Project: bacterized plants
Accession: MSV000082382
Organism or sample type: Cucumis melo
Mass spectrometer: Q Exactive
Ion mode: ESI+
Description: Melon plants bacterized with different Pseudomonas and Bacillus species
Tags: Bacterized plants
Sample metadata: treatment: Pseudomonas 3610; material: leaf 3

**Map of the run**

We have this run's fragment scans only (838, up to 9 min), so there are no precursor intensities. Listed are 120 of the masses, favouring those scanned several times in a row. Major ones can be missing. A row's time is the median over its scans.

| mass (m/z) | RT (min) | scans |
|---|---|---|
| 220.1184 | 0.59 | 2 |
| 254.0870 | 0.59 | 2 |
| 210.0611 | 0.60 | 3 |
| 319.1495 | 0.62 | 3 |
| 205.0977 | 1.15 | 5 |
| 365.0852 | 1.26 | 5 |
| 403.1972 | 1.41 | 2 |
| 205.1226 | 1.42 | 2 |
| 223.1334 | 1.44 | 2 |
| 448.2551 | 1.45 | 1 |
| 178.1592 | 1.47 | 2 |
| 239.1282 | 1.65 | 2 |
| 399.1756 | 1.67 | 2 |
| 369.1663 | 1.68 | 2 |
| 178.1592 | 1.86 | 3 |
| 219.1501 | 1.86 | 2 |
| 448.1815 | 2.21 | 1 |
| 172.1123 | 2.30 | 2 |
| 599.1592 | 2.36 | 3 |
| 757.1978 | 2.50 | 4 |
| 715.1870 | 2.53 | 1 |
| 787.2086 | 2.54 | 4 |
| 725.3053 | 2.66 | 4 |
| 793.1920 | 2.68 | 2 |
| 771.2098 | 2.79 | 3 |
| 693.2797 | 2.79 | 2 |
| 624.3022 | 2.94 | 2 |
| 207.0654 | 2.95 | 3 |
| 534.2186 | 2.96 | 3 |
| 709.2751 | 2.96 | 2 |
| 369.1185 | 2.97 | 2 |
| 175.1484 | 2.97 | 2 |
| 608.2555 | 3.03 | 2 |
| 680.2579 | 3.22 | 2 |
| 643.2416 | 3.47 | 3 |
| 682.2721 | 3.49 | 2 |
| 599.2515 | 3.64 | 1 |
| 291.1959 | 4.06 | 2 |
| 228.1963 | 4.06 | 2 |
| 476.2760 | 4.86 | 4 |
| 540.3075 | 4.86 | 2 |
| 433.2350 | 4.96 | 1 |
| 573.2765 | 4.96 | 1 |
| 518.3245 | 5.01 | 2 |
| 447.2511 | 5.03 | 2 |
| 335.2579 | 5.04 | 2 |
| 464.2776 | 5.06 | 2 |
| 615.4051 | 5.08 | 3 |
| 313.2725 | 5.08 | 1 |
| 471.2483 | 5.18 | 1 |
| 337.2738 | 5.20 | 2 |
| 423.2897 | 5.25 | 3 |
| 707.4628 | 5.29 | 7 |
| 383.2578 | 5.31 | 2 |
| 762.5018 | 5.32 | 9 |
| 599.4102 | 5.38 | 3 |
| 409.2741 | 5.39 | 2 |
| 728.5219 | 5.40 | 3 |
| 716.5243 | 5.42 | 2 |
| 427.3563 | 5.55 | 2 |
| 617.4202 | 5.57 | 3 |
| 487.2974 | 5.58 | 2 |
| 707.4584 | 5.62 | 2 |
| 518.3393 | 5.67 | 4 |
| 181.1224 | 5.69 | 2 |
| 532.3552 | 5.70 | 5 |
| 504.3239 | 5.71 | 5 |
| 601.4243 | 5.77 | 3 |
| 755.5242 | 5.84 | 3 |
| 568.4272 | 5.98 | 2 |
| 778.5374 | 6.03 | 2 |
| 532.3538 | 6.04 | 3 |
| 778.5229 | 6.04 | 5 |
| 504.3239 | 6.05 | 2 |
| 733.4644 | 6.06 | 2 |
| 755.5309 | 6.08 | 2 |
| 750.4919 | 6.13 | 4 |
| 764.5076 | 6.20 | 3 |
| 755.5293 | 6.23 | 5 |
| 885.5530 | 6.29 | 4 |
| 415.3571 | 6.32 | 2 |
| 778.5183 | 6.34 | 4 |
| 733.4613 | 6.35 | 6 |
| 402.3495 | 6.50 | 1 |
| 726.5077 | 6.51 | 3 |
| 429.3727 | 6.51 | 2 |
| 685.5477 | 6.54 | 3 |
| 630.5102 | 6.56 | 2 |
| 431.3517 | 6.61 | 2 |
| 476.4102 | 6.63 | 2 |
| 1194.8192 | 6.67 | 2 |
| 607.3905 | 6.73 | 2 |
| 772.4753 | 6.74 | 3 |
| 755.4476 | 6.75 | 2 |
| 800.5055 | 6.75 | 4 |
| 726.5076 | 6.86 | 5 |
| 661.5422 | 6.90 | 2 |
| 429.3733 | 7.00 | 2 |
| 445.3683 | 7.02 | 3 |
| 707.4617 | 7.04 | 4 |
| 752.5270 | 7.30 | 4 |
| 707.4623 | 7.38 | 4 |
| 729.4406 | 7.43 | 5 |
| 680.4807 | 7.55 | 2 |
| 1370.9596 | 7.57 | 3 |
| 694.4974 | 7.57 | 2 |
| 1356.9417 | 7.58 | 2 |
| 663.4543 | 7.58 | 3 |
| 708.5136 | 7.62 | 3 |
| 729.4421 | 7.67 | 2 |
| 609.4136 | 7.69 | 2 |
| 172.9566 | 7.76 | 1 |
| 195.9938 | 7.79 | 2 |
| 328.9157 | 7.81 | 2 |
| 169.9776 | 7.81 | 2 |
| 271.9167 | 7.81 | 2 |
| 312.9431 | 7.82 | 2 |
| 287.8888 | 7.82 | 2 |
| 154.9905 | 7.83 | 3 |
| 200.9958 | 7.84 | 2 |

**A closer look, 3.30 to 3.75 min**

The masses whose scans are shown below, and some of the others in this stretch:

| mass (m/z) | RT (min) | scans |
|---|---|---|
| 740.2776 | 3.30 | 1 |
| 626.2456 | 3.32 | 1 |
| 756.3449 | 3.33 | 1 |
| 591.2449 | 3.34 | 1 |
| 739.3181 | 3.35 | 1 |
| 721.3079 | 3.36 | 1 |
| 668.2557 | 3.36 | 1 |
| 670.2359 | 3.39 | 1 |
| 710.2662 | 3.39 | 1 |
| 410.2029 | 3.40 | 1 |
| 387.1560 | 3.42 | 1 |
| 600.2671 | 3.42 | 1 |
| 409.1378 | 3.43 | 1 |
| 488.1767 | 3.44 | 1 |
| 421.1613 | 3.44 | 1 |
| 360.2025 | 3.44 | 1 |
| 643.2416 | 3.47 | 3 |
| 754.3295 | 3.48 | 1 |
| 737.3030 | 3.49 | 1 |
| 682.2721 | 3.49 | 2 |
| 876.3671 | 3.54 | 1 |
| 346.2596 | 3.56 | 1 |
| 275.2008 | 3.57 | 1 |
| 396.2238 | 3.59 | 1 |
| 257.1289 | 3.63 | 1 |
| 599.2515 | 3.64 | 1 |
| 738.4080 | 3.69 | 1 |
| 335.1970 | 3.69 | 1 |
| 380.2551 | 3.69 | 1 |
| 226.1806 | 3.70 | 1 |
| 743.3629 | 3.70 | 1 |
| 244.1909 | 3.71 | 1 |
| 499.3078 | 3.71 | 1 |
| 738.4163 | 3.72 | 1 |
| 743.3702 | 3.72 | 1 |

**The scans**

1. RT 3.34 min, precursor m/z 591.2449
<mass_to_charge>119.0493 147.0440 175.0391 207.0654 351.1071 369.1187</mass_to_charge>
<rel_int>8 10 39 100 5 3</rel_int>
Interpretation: Ion formula C30H39O12+; adduct and structure open.
Peaks: 119.0493 C8H7O+; 147.0440 C9H7O2+; 175.0391 C10H7O3+; 207.0654 C11H11O4+; 351.1071 C17H19O8+

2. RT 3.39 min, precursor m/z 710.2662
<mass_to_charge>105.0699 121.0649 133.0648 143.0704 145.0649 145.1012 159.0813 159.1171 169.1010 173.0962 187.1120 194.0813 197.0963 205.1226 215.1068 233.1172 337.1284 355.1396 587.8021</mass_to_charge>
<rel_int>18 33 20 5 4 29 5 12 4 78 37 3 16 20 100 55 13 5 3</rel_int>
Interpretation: Formula candidates: C33H44NO16+, score 0.83. The first would be C33H40O16 as [M+NH4]+. Assuming C33H44NO16+: assigned product ions: 355.1396 C17H23O8+, 337.1284 C17H21O7+, 233.1172 C14H17O3+, 215.1068 C14H15O2+, 205.1226 C13H17O2+, 197.0963 C14H13O+, 187.1120 C13H15O+, 173.0962 C12H13O+, 169.1010 C13H13+, 159.1171 C12H15+, 159.0813 C11H11O+, 145.1012 C11H13+, 143.0704 C7H11O3+, 133.0648 C9H9O+, 121.0649 C8H9O+, 105.0699 C8H9+.

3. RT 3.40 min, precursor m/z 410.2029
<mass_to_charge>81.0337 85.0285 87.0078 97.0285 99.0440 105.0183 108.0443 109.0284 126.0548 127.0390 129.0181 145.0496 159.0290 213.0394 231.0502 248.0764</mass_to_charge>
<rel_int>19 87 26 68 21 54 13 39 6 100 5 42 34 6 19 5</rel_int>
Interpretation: C17H32NO10+; most likely C17H28O10 as [M+NH4]+. No structure assigned.
Peaks: 81.0337 C5H5O+; 85.0285 C4H5O2+; 87.0078 C3H3O3+; 97.0285 C5H5O2+; 99.0440 C5H7O2+; 105.0183 C3H5O4+; 109.0284 C6H5O2+; 127.0390 C6H7O3+; 129.0181 C5H5O4+; 145.0496 C6H9O4+; 159.0290 C6H7O5+; 213.0394 C9H9O6+; 248.0764 C9H14NO7+
Ranked candidates for C17H28O10 [M+NH4]+: CCCCCCCC(=O)OC1OC(COC(=O)CC(=O)O)C(O)C(O)C1O (in silico) 19%; not listed 81%

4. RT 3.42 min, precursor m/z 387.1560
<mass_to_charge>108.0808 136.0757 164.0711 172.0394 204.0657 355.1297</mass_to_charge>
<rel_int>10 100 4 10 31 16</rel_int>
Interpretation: Precursor loses CH4O to 355.1297. Formula candidates: C20H23N2O6+, score 0.63. The first would be C20H22N2O6 as [M+H]+. Assuming C20H23N2O6+: fragments: 355.1297 C19H19N2O5+, 204.0657 C11H10NO3+, 172.0394 C10H6NO2+, 136.0757 C8H10NO+, 108.0808 C7H10N+.

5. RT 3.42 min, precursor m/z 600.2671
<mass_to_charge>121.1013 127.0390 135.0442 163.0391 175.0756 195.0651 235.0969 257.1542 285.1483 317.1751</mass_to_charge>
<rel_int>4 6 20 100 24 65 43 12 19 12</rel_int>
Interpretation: Fragments with one fitting formula: 127.0390 C6H7O3+. Formula candidates: C28H42NO13+, score 0.30.

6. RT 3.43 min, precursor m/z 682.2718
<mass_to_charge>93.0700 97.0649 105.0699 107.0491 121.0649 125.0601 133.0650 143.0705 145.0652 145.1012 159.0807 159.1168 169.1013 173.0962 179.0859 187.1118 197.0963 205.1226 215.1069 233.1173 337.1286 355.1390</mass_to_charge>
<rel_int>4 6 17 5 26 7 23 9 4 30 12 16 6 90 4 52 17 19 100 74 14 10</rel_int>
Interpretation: Formula candidates: C32H44NO15+, score 0.80. The first would be C32H40O15 as [M+NH4]+. Assuming C32H44NO15+: fragment formulas: 355.1390 C17H23O8+, 337.1286 C17H21O7+, 233.1173 C14H17O3+, 215.1069 C14H15O2+, 205.1226 C13H17O2+, 197.0963 C14H13O+, 187.1118 C13H15O+, 173.0962 C12H13O+, 169.1013 C13H13+, 159.1168 C12H15+, 159.0807 C11H11O+, 145.1012 C11H13+, 143.0705 C7H11O3+, 133.0650 C9H9O+, 125.0601 C7H9O2+, 121.0649 C8H9O+, 107.0491 C7H7O+, 105.0699 C8H9+, 97.0649 C6H9O+.

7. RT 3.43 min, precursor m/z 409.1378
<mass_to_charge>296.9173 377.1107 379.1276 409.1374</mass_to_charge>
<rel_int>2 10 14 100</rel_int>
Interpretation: Tentative composition C20H22N2NaO6+.
Peaks: 377.1107 C19H18N2NaO5+; 379.1276 C19H20N2NaO5+; 409.1374 C20H22N2NaO6+ precursor

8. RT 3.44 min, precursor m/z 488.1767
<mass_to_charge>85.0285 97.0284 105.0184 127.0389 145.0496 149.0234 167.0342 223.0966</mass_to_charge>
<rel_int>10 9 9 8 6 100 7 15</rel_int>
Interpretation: C21H30NO12+; most likely C21H26O12 as [M+NH4]+. No structure assigned. Likely class: Carboxylic acids and derivatives.
Peaks: 85.0285 C4H5O2+; 97.0284 C5H5O2+; 105.0184 C3H5O4+; 127.0389 C6H7O3+; 145.0496 C6H9O4+; 149.0234 C8H5O3+; 167.0342 C8H7O4+; 223.0966 C12H15O4+
Ranked candidates for C21H26O12 [M+NH4]+: CCCCOC(=O)c1ccccc1C(=O)OC1OC(COC(=O)CC(=O)O)C(O)C(O)C1O (in silico) 17%; not listed 83%

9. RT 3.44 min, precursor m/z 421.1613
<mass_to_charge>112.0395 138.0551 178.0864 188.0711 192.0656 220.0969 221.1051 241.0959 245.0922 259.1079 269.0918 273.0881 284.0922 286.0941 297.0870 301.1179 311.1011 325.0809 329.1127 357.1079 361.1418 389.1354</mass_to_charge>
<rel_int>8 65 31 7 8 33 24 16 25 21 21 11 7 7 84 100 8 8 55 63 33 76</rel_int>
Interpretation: Reads as metal adduct ion.

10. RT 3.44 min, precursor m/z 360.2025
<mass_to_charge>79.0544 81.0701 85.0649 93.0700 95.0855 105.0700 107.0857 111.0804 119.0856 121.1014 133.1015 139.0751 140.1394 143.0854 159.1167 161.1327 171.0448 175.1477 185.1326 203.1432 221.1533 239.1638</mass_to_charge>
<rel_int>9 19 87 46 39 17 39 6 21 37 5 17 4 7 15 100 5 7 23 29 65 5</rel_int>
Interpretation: C17H30NO7+; most likely C17H26O7 as [M+NH4]+. No structure assigned. Another ion of the same compound would help confirm this.
Peaks: 79.0544 C6H7+; 81.0701 C6H9+; 85.0649 C5H9O+; 93.0700 C7H9+; 95.0855 C7H11+; 105.0700 C8H9+; 107.0857 C8H11+; 111.0804 C7H11O+; 119.0856 C9H11+; 121.1014 C9H13+; 133.1015 C10H13+; 139.0751 C8H11O2+; 143.0854 C11H11+; 159.1167 C12H15+; 161.1327 C12H17+; 171.0448 C11H7O2+; 175.1477 C13H19+; 185.1326 C14H17+; 203.1432 C14H19O+; 221.1533 C14H21O2+; 239.1638 C14H23O3+

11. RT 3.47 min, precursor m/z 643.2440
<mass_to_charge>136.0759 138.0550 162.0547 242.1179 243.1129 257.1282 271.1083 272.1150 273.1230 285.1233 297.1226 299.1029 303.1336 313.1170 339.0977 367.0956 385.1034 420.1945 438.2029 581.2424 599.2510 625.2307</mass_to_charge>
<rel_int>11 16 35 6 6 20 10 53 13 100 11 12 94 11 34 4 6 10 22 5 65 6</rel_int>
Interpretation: Fragments with one fitting formula: 138.0550 C7H8NO2+, 136.0759 C8H10NO+.

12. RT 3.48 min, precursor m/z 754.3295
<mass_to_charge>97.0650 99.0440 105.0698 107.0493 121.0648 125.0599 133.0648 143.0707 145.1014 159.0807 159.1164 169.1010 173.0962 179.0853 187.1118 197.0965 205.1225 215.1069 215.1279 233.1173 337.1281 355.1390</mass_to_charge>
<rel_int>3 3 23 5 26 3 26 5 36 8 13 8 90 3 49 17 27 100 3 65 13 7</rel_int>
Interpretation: Tentative composition C36H52NO16+.
Peaks: 105.0698 C8H9+; 107.0493 C7H7O+; 121.0648 C8H9O+; 133.0648 C9H9O+; 143.0707 C7H11O3+; 145.1014 C11H13+; 159.0807 C11H11O+; 159.1164 C12H15+; 169.1010 C13H13+; 173.0962 C12H13O+; 187.1118 C13H15O+; 197.0965 C14H13O+; 205.1225 C13H17O2+; 215.1069 C14H15O2+; 233.1173 C14H17O3+; 337.1281 C17H21O7+; 355.1390 C17H23O8+

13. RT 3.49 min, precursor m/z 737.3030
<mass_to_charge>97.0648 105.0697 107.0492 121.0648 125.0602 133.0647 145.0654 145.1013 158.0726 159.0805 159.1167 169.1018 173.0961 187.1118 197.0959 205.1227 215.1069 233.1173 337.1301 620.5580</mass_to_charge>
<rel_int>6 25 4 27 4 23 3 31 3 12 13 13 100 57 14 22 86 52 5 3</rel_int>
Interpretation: Formula candidates: C36H49O16+, score 0.85. The first would be C36H48O16 as [M+H]+. Assuming C36H49O16+: fragment formulas: 233.1173 C14H17O3+, 215.1069 C14H15O2+, 205.1227 C13H17O2+, 197.0959 C14H13O+, 187.1118 C13H15O+, 173.0961 C12H13O+, 169.1018 C13H13+, 159.1167 C12H15+, 159.0805 C11H11O+, 145.1013 C11H13+, 133.0647 C9H9O+, 121.0648 C8H9O+, 107.0492 C7H7O+, 105.0697 C8H9+, 97.0648 C6H9O+.

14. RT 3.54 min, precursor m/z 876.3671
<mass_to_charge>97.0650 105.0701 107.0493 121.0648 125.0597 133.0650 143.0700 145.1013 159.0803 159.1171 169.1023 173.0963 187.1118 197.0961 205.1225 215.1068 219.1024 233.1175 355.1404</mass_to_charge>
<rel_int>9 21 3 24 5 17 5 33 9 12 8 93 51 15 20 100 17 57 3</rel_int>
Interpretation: Fragments with one fitting formula: 159.1171 C12H15+, 145.1013 C11H13+, 125.0597 C7H9O2+, 121.0648 C8H9O+, 105.0701 C8H9+, 97.0650 C6H9O+.

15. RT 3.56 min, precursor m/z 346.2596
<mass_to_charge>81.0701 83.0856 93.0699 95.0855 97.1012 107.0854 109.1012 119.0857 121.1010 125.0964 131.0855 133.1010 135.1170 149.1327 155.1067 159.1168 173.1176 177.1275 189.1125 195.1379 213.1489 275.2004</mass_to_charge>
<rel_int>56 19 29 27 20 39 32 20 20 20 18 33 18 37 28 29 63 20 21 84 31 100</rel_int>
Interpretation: C18H36NO5+; most likely C18H32O5 as [M+NH4]+. No structure assigned. Likely class: Fatty Acyls.
Peaks: 81.0701 C6H9+; 83.0856 C6H11+; 93.0699 C7H9+; 95.0855 C7H11+; 97.1012 C7H13+; 107.0854 C8H11+; 109.1012 C8H13+; 119.0857 C9H11+; 121.1010 C9H13+; 125.0964 C8H13O+; 131.0855 C10H11+; 133.1010 C10H13+; 135.1170 C10H15+; 149.1327 C11H17+; 155.1067 C9H15O2+; 159.1168 C12H15+; 173.1176 C9H17O3+; 177.1275 C12H17O+; 189.1125 C9H17O4+; 213.1489 C12H21O3+; 275.2004 C18H27O2+

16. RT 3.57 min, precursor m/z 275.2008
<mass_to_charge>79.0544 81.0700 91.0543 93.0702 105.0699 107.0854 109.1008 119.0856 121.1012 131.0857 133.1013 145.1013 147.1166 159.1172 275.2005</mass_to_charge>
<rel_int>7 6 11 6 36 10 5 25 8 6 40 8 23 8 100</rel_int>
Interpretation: Ion formula C18H27O2+; adduct and structure open. Likely class: Fatty Acyls.
Peaks: 79.0544 C6H7+; 81.0700 C6H9+; 91.0543 C7H7+; 93.0702 C7H9+; 105.0699 C8H9+; 107.0854 C8H11+; 109.1008 C8H13+; 119.0856 C9H11+; 121.1012 C9H13+; 131.0857 C10H11+; 133.1013 C10H13+; 145.1013 C11H13+; 147.1166 C11H15+; 159.1172 C12H15+; 275.2005 C18H27O2+ precursor

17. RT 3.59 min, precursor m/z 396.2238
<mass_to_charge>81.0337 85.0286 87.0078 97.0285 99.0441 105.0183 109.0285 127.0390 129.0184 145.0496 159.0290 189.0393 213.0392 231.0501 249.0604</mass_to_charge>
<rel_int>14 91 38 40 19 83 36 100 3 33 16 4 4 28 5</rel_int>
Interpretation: C17H34NO9+; most likely C17H30O9 as [M+NH4]+. No structure assigned. Likely class: Fatty Acyls.
Peaks: 81.0337 C5H5O+; 85.0286 C4H5O2+; 87.0078 C3H3O3+; 97.0285 C5H5O2+; 99.0441 C5H7O2+; 105.0183 C3H5O4+; 109.0285 C6H5O2+; 127.0390 C6H7O3+; 145.0496 C6H9O4+; 159.0290 C6H7O5+; 189.0393 C7H9O6+; 213.0392 C9H9O6+
Ranked candidates for C17H30O9 [M+NH4]+: CCCCCCCCOC1OC(COC(=O)CC(=O)O)C(O)C(O)C1O (in silico) 17%; not listed 83%

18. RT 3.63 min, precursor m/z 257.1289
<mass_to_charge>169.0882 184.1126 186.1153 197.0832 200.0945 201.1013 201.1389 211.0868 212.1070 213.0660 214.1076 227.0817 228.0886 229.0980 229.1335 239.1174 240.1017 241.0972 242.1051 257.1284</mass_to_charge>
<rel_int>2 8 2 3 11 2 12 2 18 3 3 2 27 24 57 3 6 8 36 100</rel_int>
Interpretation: Ion formula C15H17N2O2+; adduct and structure open.
Peaks: 184.1126 C13H14N+; 200.0945 C12H12N2O+•; 201.1389 C13H17N2+; 212.1070 C14H14NO+; 213.0660 C12H9N2O2+; 227.0817 C13H11N2O2+; 228.0886 C13H12N2O2+•; 229.0980 C13H13N2O2+; 229.1335 C14H17N2O+; 239.1174 C15H15N2O+; 240.1017 C15H14NO2+; 241.0972 C14H13N2O2+; 242.1051 C14H14N2O2+•; 257.1284 C15H17N2O2+ precursor

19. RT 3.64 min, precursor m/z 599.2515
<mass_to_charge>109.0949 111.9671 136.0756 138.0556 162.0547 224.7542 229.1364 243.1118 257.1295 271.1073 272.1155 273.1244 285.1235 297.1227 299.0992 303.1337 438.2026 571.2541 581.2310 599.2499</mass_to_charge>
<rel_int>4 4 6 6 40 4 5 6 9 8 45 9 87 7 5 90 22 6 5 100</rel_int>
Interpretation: C33H35N4O7+; most likely C33H34N4O7 as [M+H]+. No structure assigned. Likely class: Tetrapyrroles and derivatives.
Peaks: 136.0756 C8H10NO+; 138.0556 C7H8NO2+; 162.0547 C9H8NO2+; 257.1295 C15H17N2O2+; 271.1073 C15H15N2O3+; 272.1155 C15H16N2O3+•; 273.1244 C15H17N2O3+; 285.1235 C16H17N2O3+; 297.1227 C17H17N2O3+; 299.0992 C11H15N4O6+; 303.1337 C16H19N2O4+; 438.2026 C24H28N3O5+; 571.2541 C32H35N4O6+; 599.2499 C33H35N4O7+ precursor
Ranked candidates for C33H34N4O7 [M+H]+: C=CC1=C(C)C(=Cc2[nH]c(C=C3N=C(C=C4NC(=O)C(C)=C4C4CO4)C(C)=C3CCC(=O)O)c(CCC(=O)O)c2C)NC1=O (in silico) 6%; C=CC1=C(C)C(=Cc2[nH]c(C(=O)c3[nH]c(C=C4NC(=O)C(C)=C4CCC(=O)O)c(CCC(=O)O)c3C)c(C)c2C=C)NC1=O 3%; C=CC1=C(C)C(=Cc2[nH]c(C(=O)c3[nH]c(C=C4NC(=O)C(C)=C4C=C)c(C)c3CCC(=O)O)c(CCC(=O)O)c2C)NC1=O 3%; not listed 88%

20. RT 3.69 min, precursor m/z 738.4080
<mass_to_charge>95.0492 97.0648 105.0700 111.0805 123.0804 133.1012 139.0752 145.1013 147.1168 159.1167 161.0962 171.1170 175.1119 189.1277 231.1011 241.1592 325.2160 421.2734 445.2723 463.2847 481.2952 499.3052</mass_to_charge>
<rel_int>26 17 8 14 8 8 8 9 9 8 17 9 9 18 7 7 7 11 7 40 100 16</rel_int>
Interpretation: Cucurbitacin B 2-O-beta-D-glucoside, C38H56O13, [M+NH4]+, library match (level 2). SMILES CC(=O)OC(C)(C)C=CC(=O)C(C)(O)C1C(O)CC2(C)C3CC=C4C(CC(OC5OC(CO)C(O)C(O)C5O)C(=O)C4(C)C)C3(C)C(=O)CC12C Regioisomers cannot be ruled out by MS2. Belongs to Steroids and steroid derivatives.
Peaks: 95.0492 C6H7O+; 97.0648 C6H9O+; 111.0805 C7H11O+; 123.0804 C8H11O+; 133.1012 C10H13+; 139.0752 C8H11O2+; 145.1013 C11H13+; 147.1168 C11H15+; 159.1167 C12H15+; 161.0962 C11H13O+; 171.1170 C13H15+; 175.1119 C12H15O+; 189.1277 C13H17O+; 231.1011 C14H15O3+; 241.1592 C17H21O+; 325.2160 C22H29O2+; 421.2734 C28H37O3+; 481.2952 C30H41O5+

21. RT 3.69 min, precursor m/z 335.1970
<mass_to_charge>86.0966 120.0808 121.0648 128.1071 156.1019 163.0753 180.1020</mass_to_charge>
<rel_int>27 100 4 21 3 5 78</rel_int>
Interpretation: Tentatively COC(=O)C(Cc1ccccc1)NC(=O)C(CC(C)C)NC(C)=O or a related isomer (C18H26N2O4, [M+H]+). Likely class: Carboxylic acids and derivatives.
Peaks: 86.0966 C5H12N+; 120.0808 C8H10N+; 128.1071 C7H14NO+; 163.0753 C10H11O2+; 180.1020 C10H14NO2+

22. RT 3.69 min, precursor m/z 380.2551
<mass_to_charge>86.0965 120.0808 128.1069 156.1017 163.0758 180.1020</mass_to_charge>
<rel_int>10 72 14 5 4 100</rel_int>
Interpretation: Formula only (level 4): C20H33N3O4, [M+H]+.
Peaks: 86.0965 C5H12N+; 120.0808 C8H10N+; 128.1069 C7H14NO+; 156.1017 C8H14NO2+; 180.1020 C10H14NO2+

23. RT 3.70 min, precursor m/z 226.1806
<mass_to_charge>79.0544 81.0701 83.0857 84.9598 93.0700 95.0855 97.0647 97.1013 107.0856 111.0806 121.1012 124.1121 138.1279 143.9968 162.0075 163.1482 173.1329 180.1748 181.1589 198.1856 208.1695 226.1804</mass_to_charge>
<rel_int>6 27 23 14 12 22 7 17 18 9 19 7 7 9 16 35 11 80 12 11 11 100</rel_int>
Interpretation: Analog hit: Brassylic acid | O=C(O)CCCCCCCCCCCC(=O)O | [M+H-H2O]+ | delta -0.9840 | +HN -O. 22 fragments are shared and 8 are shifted. That gives C13H24NO2+. The formula is firmer than the structure.
Peaks: 79.0544 C6H7+; 81.0701 C6H9+; 83.0857 C6H11+; 93.0700 C7H9+; 95.0855 C7H11+; 97.0647 C6H9O+; 97.1013 C7H13+; 107.0856 C8H11+; 111.0806 C7H11O+; 121.1012 C9H13+; 124.1121 C8H14N+; 138.1279 C9H16N+; 163.1482 C12H19+; 173.1329 C13H17+; 180.1748 C12H22N+; 181.1589 C12H21O+; 208.1695 C13H22NO+; 226.1804 C13H24NO2+ precursor

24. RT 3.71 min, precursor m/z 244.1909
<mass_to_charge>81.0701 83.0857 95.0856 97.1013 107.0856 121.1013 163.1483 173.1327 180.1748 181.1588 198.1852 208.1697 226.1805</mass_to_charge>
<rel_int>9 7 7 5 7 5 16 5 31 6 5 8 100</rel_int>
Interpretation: C13H26NO3+; most likely C13H25NO3 as [M+H]+. No structure assigned. Likely class: Fatty Acyls.
Peaks: 81.0701 C6H9+; 83.0857 C6H11+; 95.0856 C7H11+; 97.1013 C7H13+; 107.0856 C8H11+; 121.1013 C9H13+; 163.1483 C12H19+; 173.1327 C13H17+; 180.1748 C12H22N+; 181.1588 C12H21O+; 198.1852 C12H24NO+; 208.1697 C13H22NO+; 226.1805 C13H24NO2+
Ranked candidates for C13H25NO3 [M+H]+: 13-amino-13-oxotridecanoic acid, NC(=O)CCCCCCCCCCCC(=O)O (in silico) 21%; not listed 79%

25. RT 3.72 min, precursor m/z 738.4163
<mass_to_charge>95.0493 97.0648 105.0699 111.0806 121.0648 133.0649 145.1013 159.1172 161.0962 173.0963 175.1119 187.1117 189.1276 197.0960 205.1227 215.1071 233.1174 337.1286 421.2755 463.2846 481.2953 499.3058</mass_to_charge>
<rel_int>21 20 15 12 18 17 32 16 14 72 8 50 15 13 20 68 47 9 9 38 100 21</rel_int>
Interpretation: Fragments with one fitting formula: 159.1172 C12H15+, 145.1013 C11H13+, 121.0648 C8H9O+, 111.0806 C7H11O+, 105.0699 C8H9+, 97.0648 C6H9O+, 95.0493 C6H7O+.

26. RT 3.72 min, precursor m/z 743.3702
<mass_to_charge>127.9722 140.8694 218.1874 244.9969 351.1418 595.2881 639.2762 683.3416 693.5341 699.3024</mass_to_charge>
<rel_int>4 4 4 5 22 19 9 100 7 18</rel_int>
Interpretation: Tentative composition C36H56NO15+. What was isolated is the M+1 isotope of that ion.

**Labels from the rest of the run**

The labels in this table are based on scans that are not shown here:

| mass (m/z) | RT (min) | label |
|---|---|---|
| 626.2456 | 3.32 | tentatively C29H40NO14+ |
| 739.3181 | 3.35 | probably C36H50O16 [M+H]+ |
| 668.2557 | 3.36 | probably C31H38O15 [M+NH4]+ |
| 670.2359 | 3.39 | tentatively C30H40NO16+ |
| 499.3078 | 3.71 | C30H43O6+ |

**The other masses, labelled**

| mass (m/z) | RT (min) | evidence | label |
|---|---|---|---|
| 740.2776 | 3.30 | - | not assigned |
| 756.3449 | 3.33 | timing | probably [M+NH4]+ of the molecule that gives 739.3181 (C36H50O16) |
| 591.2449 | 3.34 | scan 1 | C30H39O12+ |
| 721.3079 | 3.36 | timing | probably [M+H-H2O]+ of the molecule that gives 739.3181 (C36H50O16) |
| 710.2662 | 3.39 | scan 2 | not assigned |
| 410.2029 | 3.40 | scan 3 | probably C17H28O10 [M+NH4]+ |
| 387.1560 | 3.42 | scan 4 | not assigned |
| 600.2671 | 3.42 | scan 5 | not assigned |
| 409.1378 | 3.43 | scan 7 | tentatively C20H22N2NaO6+ |
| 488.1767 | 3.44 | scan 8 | probably C21H26O12 [M+NH4]+ |
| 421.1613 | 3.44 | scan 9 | probably a metal adduct ion |
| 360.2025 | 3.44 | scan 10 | probably C17H26O7 [M+NH4]+ |
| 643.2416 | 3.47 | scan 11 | not assigned |
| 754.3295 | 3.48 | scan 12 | tentatively C36H52NO16+ |
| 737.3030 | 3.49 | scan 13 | not assigned |
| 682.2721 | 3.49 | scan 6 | not assigned |
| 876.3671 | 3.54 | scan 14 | not assigned |
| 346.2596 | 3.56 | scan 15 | probably C18H32O5 [M+NH4]+ |
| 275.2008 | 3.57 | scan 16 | C18H27O2+ |
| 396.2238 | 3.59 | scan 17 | probably C17H30O9 [M+NH4]+ |
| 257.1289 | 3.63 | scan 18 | C15H17N2O2+ |
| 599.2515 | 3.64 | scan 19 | probably C33H34N4O7 [M+H]+ |
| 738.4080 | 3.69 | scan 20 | putatively Cucurbitacin B 2-O-beta-D-glucoside or an isomer, C38H56O13 [M+NH4]+ |
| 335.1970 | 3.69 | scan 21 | tentatively COC(=O)C(Cc1ccccc1)NC(=O)C(CC(C)C)NC(C)=O or an isomer, C18H26N2O4 [M+H]+ |
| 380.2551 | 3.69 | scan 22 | probably C20H33N3O4 [M+H]+ |
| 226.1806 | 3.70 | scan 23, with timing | probably [M+H-H2O]+ of the molecule that gives 244.1909 (C13H25NO3) |
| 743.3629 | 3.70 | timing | probably [M+Na]+ of the molecule that gives 738.4080 (putatively Cucurbitacin B 2-O-beta-D-glucoside or an isomer) |
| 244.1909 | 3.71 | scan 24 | probably C13H25NO3 [M+H]+ |
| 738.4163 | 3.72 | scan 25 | not assigned |
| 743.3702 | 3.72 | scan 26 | perhaps an isotope peak of C36H56NO15+ |

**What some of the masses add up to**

- At 3.35 min, 3 masses probably come from one molecule, C36H50O16: 739.3181 [M+H]+, 756.3449 [M+NH4]+ and 721.3079 [M+H-H2O]+.
- At 3.69 min, 2 masses probably come from one molecule, putatively Cucurbitacin B 2-O-beta-D-glucoside or an isomer (C38H56O13): 738.4080 [M+NH4]+ and 743.3629 [M+Na]+.
- At 3.71 min, 2 masses probably come from one molecule, C13H25NO3: 244.1909 [M+H]+ and 226.1806 [M+H-H2O]+.